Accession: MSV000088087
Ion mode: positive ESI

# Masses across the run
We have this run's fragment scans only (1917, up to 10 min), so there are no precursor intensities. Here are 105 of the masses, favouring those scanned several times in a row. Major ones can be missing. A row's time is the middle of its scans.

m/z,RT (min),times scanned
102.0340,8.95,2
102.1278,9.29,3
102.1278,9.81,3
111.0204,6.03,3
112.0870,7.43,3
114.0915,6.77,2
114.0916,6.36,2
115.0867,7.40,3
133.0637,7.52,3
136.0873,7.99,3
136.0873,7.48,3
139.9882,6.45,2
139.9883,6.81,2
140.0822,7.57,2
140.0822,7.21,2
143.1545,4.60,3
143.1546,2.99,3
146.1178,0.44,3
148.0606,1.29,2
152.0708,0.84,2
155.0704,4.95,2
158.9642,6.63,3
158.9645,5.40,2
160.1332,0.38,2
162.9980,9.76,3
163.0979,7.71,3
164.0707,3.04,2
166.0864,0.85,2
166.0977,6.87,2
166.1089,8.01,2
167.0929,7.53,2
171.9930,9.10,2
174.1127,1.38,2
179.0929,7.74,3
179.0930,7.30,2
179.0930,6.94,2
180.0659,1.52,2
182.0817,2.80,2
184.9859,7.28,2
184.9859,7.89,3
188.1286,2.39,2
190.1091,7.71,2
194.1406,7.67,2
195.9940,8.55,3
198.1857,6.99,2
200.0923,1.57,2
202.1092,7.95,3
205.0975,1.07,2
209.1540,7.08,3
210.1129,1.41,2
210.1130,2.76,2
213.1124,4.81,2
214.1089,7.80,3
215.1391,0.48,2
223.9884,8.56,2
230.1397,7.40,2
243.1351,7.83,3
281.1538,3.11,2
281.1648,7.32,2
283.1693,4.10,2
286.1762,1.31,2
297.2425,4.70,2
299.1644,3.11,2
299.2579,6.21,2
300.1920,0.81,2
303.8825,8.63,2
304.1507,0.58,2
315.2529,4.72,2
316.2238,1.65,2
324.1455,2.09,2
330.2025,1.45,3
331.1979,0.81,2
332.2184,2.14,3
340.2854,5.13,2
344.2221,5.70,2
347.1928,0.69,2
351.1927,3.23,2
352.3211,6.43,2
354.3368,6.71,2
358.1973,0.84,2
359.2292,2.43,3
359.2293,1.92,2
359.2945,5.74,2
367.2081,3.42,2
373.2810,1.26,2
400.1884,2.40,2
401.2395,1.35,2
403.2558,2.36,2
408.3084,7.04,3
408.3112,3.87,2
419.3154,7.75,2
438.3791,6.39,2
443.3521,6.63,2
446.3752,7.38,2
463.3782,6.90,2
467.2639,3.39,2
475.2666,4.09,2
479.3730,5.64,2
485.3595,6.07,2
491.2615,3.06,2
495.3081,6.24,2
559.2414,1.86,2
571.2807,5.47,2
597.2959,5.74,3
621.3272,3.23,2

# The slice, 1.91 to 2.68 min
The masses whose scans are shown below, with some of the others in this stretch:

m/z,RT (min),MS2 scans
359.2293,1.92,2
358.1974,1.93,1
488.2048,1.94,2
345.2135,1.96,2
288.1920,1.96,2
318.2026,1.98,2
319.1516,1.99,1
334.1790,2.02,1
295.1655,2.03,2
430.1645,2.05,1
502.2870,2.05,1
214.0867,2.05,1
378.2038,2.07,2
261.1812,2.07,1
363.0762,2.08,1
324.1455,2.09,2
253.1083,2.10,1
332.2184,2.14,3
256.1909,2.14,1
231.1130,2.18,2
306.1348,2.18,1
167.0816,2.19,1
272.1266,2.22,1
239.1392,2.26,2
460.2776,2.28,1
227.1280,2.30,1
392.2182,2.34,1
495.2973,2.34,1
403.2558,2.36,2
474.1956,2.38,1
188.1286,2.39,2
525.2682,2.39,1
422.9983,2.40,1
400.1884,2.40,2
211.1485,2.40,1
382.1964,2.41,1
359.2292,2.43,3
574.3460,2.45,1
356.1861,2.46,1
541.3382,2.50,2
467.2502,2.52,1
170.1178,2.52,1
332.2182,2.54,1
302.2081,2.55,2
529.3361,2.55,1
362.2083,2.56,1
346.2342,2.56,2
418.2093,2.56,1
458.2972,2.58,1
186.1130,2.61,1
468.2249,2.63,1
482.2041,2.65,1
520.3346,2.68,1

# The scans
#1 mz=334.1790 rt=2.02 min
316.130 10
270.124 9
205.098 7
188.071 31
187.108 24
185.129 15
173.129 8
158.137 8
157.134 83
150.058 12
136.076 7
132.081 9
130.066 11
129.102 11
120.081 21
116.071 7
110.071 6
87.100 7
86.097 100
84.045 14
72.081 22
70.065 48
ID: Likely formula C14H27N3O4S ([M+H]+, ion C14H28N3O4S+). Estimated probability 0.99.
Fragment ions:
70.065: C4H8N+
72.081: C4H10N+
84.045: C4H6NO+
86.097: C5H12N+
110.071: C5H8N3+
116.071: C5H10NO2+
120.081: C8H10N+
129.102: C6H13N2O+
130.066: C9H8N+
132.081: C9H10N+
136.076: C8H10NO+
150.058: C5H12NO2S+
157.134: C8H17N2O+
173.129: C8H17N2O2+
185.129: C9H17N2O2+
187.108: C8H15N2O3+
205.098: C11H13N2O2+

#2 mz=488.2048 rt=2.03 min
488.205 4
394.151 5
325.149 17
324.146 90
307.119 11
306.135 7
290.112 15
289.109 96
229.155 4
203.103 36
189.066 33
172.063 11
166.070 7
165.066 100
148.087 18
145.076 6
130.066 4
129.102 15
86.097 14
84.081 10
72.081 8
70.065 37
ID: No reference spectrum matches. No confident formula. Small ions: 148.087 C8H10N3+, 145.076 C9H9N2+, 129.102 C6H13N2O+, 86.097 C5H12N+, 84.081 C5H10N+, 72.081 C4H10N+, 70.065 C4H8N+. Commonly read as 70.065 (proline immonium), though other structures fit.

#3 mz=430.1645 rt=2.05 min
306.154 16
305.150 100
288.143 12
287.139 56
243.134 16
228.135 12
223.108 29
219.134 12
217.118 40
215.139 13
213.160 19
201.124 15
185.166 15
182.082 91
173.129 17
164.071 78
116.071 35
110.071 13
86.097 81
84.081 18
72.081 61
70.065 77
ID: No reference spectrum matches. Ranked ion formulas (unconfirmed): C18H28N3O7S+ 0.63. The first would be C18H27N3O7S as [M+H]+. Under C18H28N3O7S+: assigned ions: 305.150 C16H21N2O4+, 287.139 C16H19N2O3+, 243.134 C11H19N2O4+, 228.135 C10H18N3O3+, 223.108 C11H15N2O3+, 219.134 C9H19N2O4+, 217.118 C9H17N2O4+, 215.139 C10H19N2O3+, 213.160 C11H21N2O2+, 201.124 C9H17N2O3+, 185.166 C10H21N2O+, 182.082 C9H12NO3+, 173.129 C8H17N2O2+, 164.071 C9H10NO2+, 116.071 C5H10NO2+, 110.071 C5H8N3+, 86.097 C5H12N+, 84.081 C5H10N+, 72.081 C4H10N+, 70.065 C4H8N+.

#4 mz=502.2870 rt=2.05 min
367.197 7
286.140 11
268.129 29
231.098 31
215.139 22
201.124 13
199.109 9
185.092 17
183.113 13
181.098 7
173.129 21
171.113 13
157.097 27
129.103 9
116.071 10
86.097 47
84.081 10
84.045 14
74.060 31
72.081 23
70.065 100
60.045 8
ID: The ion is C22H40N5O8+. Another ion of the same compound would help confirm this. Estimated probability 0.91.
Fragment ions:
60.045: C2H6NO+
70.065: C4H8N+
72.081: C4H10N+
74.060: C3H8NO+
84.045: C4H6NO+
84.081: C5H10N+
86.097: C5H12N+
116.071: C5H10NO2+
129.103: C6H13N2O+
157.097: C7H13N2O2+
171.113: C8H15N2O2+
173.129: C8H17N2O2+
181.098: C9H13N2O2+
183.113: C9H15N2O2+
185.092: C8H13N2O3+
199.109: C9H15N2O3+
201.124: C9H17N2O3+
215.139: C10H19N2O3+
231.098: C9H15N2O5+
268.129: C12H18N3O4+
286.140: C12H20N3O5+
367.197: C17H27N4O5+

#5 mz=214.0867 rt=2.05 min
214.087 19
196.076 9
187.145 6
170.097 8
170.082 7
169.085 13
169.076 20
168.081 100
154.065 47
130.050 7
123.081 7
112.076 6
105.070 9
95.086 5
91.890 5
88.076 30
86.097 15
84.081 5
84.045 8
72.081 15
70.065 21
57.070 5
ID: The ion is C13H12NO2+. Estimated probability 0.99.
Fragment ions:
84.045: C4H6NO+
105.070: C8H9+
154.065: C11H8N+ (C2H4O2 lost)
168.081: C12H10N+ (CH2O2 lost)
170.097: C12H12N+ (CO2 lost)
196.076: C13H10NO+ (H2O lost)
214.087: C13H12NO2+ (precursor)

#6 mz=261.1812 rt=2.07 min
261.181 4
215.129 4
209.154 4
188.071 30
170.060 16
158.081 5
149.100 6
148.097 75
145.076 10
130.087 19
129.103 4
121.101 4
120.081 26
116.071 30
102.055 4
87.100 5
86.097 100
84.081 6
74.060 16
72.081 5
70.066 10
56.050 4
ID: Likely formula C12H24N2O4 ([M+H]+, ion C12H25N2O4+). Estimated probability 0.98. Class: Carboxylic acids and derivatives.
Fragment ions:
70.066: C4H8N+
72.081: C4H10N+
74.060: C3H8NO+
84.081: C5H10N+
86.097: C5H12N+
116.071: C5H10NO2+
120.081: C8H10N+
130.087: C6H12NO2+
145.076: C9H9N2+
148.097: C6H14NO3+
158.081: C7H12NO3+
261.181: C12H25N2O4+ (precursor)
Structure candidates for C12H24N2O4 [M+H]+, most likely first:
CCC(C)C(N)C(=O)NC(C(=O)O)C(O)C(C)C (in silico) (0.11)
none of these (0.89)

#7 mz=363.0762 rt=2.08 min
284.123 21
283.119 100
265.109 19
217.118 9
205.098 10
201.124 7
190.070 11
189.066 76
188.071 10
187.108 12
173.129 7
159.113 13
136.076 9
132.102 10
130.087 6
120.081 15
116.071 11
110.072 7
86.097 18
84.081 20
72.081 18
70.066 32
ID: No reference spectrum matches. Ranked ion formulas (unconfirmed): C15H15N4O5S+ 0.27. Neutral losses: SO3 to 283.119. Small ions: 159.113 C7H15N2O2+, 136.076 C8H10NO+, 132.102 C6H14NO2+, 130.087 C6H12NO2+, 120.081 C8H10N+, 116.071 C5H10NO2+, 110.072 C5H8N3+, 86.097 C5H12N+, 84.081 C5H10N+, 72.081 C4H10N+, 70.066 C4H8N+. Commonly read as 120.081 (phenylalanine immonium), 86.097 (leucine or isoleucine immonium), 84.081 (lysine or pipecolate immonium), though other structures fit.

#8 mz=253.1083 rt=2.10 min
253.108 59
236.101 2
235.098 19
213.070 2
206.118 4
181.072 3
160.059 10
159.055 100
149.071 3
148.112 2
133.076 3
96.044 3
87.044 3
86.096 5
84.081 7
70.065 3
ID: The ion is best explained as C14H13N4O+.
Fragment ions:
159.055: C9H7N2O+ (C5H6N2 lost)
235.098: C14H11N4+ (H2O lost)
253.108: C14H13N4O+ (precursor)

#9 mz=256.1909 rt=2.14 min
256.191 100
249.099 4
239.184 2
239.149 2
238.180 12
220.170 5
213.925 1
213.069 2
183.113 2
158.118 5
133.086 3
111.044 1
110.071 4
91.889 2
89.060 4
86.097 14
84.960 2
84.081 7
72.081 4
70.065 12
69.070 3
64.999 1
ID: Likely formula C14H25NO3 ([M+H]+, ion C14H26NO3+). Estimated probability 0.81.
Fragment ions:
69.070: C5H9+
70.065: C4H8N+
72.081: C4H10N+
84.081: C5H10N+
86.097: C5H12N+
111.044: C6H7O2+
158.118: C8H16NO2+ (C6H10O lost)
220.170: C14H22NO+ (2 H2O lost)
238.180: C14H24NO2+ (H2O lost)
256.191: C14H26NO3+ (precursor)

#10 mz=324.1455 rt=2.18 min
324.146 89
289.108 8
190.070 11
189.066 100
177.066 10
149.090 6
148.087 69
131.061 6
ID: Tentative composition C17H18N5O2+. Estimated probability 0.90.
Fragment ions:
131.061: C8H7N2+
148.087: C8H10N3+
177.066: C9H9N2O2+
189.066: C10H9N2O2+
289.108: C17H13N4O+ (H2O + NH3 lost)
324.146: C17H18N5O2+ (precursor)

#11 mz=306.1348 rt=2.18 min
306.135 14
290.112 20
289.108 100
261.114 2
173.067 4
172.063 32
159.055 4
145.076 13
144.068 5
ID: Likely formula C17H15N5O ([M+H]+, ion C17H16N5O+). Estimated probability 0.95. Class: Benzimidazoles.
Fragment ions:
145.076: C9H9N2+
172.063: C10H8N2O+•
289.108: C17H13N4O+ (NH3 lost)
306.135: C17H16N5O+ (precursor)

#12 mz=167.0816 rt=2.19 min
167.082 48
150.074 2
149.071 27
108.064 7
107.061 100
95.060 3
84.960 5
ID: Likely formula C8H10N2O2 ([M+H]+, ion C8H11N2O2+). Estimated probability 1.00.
Fragment ions:
107.061: C6H7N2+ (C2H4O2 lost)
149.071: C8H9N2O+ (H2O lost)
167.082: C8H11N2O2+ (precursor)
Structure candidates for C8H10N2O2 [M+H]+, most likely first:
3-(pyridin-2-ylamino)propanoic acid, O=C(O)CCNc1ccccn1 (0.48)
none of these (0.52)

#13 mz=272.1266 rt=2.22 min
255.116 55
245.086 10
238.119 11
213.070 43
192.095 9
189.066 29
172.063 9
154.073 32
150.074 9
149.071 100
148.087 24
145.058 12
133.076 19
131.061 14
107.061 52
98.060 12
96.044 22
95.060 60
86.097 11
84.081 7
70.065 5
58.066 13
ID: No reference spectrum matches. No confident formula. Small ions: 148.087 C8H10N3+, 133.076 C8H9N2+, 107.061 C6H7N2+, 98.060 C5H8NO+, 96.044 C5H6NO+, 95.060 C5H7N2+, 86.097 C5H12N+, 84.081 C5H10N+, 70.065 C4H8N+, 58.066 C3H8N+.

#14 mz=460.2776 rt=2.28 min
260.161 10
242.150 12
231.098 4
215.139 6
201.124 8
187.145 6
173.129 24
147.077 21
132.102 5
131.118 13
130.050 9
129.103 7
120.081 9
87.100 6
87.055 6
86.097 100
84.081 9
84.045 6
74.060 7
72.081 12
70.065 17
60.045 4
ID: Likely formula C20H37N5O7 ([M+H]+, ion C20H38N5O7+). Estimated probability 0.96.
Fragment ions:
60.045: C2H6NO+
70.065: C4H8N+
72.081: C4H10N+
74.060: C3H8NO+
84.045: C4H6NO+
84.081: C5H10N+
86.097: C5H12N+
87.055: C3H7N2O+
120.081: C8H10N+
129.103: C6H13N2O+
130.050: C5H8NO3+
131.118: C6H15N2O+
132.102: C6H14NO2+
147.077: C5H11N2O3+
173.129: C8H17N2O2+
187.145: C9H19N2O2+
201.124: C9H17N2O3+
215.139: C10H19N2O3+
231.098: C9H15N2O5+
242.150: C11H20N3O3+
260.161: C11H22N3O4+

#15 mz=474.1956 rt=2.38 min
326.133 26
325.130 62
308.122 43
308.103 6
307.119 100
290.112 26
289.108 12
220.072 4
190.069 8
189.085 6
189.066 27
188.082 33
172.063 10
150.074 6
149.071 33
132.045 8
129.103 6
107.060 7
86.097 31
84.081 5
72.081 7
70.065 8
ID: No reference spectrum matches. No confident formula. Small ions: 129.103 C6H13N2O+, 107.060 C6H7N2+, 86.097 C5H12N+, 84.081 C5H10N+, 72.081 C4H10N+, 70.065 C4H8N+. Commonly read as 86.097 (leucine or isoleucine immonium), though other structures fit.

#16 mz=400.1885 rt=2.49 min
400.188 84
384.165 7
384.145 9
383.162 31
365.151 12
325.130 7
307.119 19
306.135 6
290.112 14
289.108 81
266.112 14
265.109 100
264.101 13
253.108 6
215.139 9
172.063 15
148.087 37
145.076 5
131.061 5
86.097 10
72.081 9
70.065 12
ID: [M+H]+ of C22H21N7O; best candidate, uncertain: Cn1c(CNc2ccc(C(=N)N)cc2)nc2cc(C(=O)Nc3ccccn3)ccc21. Estimated probability 0.55. Class: Benzimidazoles.
Fragment ions:
70.065: C4H8N+
72.081: C4H10N+
86.097: C5H12N+
131.061: C8H7N2+
145.076: C9H9N2+
148.087: C8H10N3+
172.063: C10H8N2O+•
253.108: C14H13N4O+
264.101: C15H12N4O+•
265.109: C15H13N4O+
289.108: C17H13N4O+
306.135: C17H16N5O+ (C5H6N2 lost)
365.151: C22H17N6+ (H2O + NH3 lost)
383.162: C22H19N6O+ (NH3 lost)
400.188: C22H22N7O+ (precursor)
Structure candidates, most likely first:
Cn1c(CNc2ccc(C(=N)N)cc2)nc2cc(C(=O)Nc3ccccn3)ccc21 as [M+H]+ (0.55)
Cn1c(CNc2ccc(C#N)cc2)nc2cc(C(=O)Nc3ccccn3)ccc21 as [M+NH4]+ (0.11)
none of these (0.34)

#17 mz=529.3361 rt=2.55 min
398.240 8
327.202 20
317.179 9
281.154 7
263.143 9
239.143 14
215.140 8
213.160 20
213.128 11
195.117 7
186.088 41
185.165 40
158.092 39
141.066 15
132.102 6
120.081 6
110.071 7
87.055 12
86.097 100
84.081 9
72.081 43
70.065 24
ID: Tentative composition C24H45N6O7+. This spectrum alone may not be enough to confirm it. Estimated probability 0.57.
Fragment ions:
70.065: C4H8N+
72.081: C4H10N+
84.081: C5H10N+
86.097: C5H12N+
87.055: C3H7N2O+
110.071: C5H8N3+
120.081: C8H10N+
132.102: C6H14NO2+
141.066: C6H9N2O2+
158.092: C6H12N3O2+
185.165: C10H21N2O+
186.088: C7H12N3O3+
195.117: C15H15+
213.128: C15H17O+
213.160: C11H21N2O2+
215.140: C10H19N2O3+
239.143: C17H19O+
263.143: C19H19O+
281.154: C19H21O2+
317.179: C8H25N6O7+
327.202: C15H27N4O4+
398.240: C18H32N5O5+

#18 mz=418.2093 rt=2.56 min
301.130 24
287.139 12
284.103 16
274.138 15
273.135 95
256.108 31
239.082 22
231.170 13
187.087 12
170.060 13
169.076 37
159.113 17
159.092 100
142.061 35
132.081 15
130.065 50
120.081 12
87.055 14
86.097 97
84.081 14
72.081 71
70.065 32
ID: Likely CC(C)C(NC(=O)C(Cc1c[nH]c2ccccc12)NC(=O)C(N)CC(N)=O)C(=O)O or a close isomer (C20H27N5O5, [M+H]+). Estimated probability 0.71.
Fragment ions:
70.065: C4H8N+
72.081: C4H10N+
84.081: C5H10N+
86.097: C5H12N+
87.055: C3H7N2O+
120.081: C8H10N+
130.065: C9H8N+
132.081: C9H10N+
142.061: C5H8N3O2+
159.092: C10H11N2+
159.113: C7H15N2O2+
169.076: C11H9N2+
170.060: C11H8NO+
187.087: C11H11N2O+
231.170: C11H23N2O3+
239.082: C14H11N2O2+
256.108: C14H14N3O2+
273.135: C14H17N4O2+
284.103: C15H14N3O3+
287.139: C16H19N2O3+
301.130: C15H17N4O3+

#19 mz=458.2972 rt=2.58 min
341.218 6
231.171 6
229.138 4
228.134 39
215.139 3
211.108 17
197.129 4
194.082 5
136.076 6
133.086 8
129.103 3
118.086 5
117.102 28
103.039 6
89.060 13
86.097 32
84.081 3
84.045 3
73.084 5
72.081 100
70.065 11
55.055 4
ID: Likely formula C21H39N5O6 ([M+H]+, ion C21H40N5O6+). Estimated probability 0.87.
Fragment ions:
70.065: C4H8N+
72.081: C4H10N+
86.097: C5H12N+
103.039: C4H7O3+
117.102: C5H13N2O+
118.086: C5H12NO2+
136.076: C8H10NO+
194.082: C10H12NO3+
211.108: C10H15N2O3+
228.134: C10H18N3O3+
231.171: C11H23N2O3+
341.218: C16H29N4O4+

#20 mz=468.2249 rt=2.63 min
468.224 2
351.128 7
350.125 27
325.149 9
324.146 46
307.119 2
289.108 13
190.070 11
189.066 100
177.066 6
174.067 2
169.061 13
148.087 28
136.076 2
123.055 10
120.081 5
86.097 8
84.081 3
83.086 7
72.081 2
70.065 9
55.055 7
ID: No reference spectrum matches. Ranked ion formulas (unconfirmed): C24H30N5O5+ 0.17. Small ions: 169.061 C7H9N2O3+, 148.087 C8H10N3+, 123.055 C6H7N2O+, 86.097 C5H12N+, 83.086 C6H11+, 70.065 C4H8N+, 55.055 C4H7+.

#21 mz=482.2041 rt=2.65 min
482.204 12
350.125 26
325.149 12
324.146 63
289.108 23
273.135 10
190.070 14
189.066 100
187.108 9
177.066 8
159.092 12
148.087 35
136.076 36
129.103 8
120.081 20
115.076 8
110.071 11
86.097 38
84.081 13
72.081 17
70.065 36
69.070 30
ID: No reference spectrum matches. No confident formula. Small ions: 159.092 C10H11N2+, 148.087 C8H10N3+, 136.076 C8H10NO+, 129.103 C6H13N2O+, 120.081 C8H10N+, 115.076 C6H11O2+, 110.071 C5H8N3+, 86.097 C5H12N+, 84.081 C5H10N+, 72.081 C4H10N+, 70.065 C4H8N+, 69.070 C5H9+. Commonly read as 136.076 (tyrosine immonium), 120.081 (phenylalanine immonium), 86.097 (leucine or isoleucine immonium), though other structures fit.

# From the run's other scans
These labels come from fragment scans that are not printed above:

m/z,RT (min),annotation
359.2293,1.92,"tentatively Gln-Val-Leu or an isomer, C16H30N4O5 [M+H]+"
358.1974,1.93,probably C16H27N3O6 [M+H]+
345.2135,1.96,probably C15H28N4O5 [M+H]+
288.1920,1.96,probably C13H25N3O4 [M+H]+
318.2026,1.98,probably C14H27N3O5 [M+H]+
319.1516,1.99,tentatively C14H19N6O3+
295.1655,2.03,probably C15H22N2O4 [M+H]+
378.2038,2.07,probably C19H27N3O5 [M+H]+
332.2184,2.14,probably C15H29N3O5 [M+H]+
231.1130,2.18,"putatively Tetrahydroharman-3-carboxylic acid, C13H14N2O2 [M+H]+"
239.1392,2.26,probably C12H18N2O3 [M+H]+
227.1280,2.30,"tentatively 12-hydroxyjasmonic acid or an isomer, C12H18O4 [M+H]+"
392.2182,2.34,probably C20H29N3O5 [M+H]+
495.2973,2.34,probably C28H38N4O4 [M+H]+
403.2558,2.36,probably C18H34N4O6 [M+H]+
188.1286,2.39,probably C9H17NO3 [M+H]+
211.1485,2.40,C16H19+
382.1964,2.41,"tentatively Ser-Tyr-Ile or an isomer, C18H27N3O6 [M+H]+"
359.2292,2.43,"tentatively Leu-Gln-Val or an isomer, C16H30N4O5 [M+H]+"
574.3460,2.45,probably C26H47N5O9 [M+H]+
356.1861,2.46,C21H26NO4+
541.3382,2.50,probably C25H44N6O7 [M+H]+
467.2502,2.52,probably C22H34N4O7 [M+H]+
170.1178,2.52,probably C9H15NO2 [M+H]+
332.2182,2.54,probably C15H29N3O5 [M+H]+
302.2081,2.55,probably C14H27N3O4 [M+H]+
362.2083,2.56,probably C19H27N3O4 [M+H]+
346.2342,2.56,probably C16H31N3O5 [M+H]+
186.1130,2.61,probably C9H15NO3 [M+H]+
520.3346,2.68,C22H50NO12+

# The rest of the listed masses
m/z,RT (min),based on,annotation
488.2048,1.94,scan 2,unknown
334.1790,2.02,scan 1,probably C14H27N3O4S [M+H]+
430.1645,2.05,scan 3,unknown
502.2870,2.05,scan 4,probably C22H40N5O8+
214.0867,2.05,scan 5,C13H12NO2+
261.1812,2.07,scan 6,probably C12H24N2O4 [M+H]+
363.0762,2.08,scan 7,unknown
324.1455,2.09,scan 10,tentatively C17H18N5O2+
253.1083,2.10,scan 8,C14H13N4O+
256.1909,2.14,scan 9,probably C14H25NO3 [M+H]+
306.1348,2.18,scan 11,probably C17H15N5O [M+H]+
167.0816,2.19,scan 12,probably C8H10N2O2 [M+H]+
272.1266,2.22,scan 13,unknown
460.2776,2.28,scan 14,probably C20H37N5O7 [M+H]+
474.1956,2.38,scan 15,unknown
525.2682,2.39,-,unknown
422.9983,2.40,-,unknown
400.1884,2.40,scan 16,"tentatively Cn1c(CNc2ccc(C(=N)N)cc2)nc2cc(C(=O)Nc3ccccn3)ccc21, C22H21N7O [M+H]+"
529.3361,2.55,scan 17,tentatively C24H45N6O7+
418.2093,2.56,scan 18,"likely CC(C)C(NC(=O)C(Cc1c[nH]c2ccccc12)NC(=O)C(N)CC(N)=O)C(=O)O or an isomer, C20H27N5O5 [M+H]+"
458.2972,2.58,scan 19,probably C21H39N5O6 [M+H]+
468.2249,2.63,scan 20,unknown
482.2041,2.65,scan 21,unknown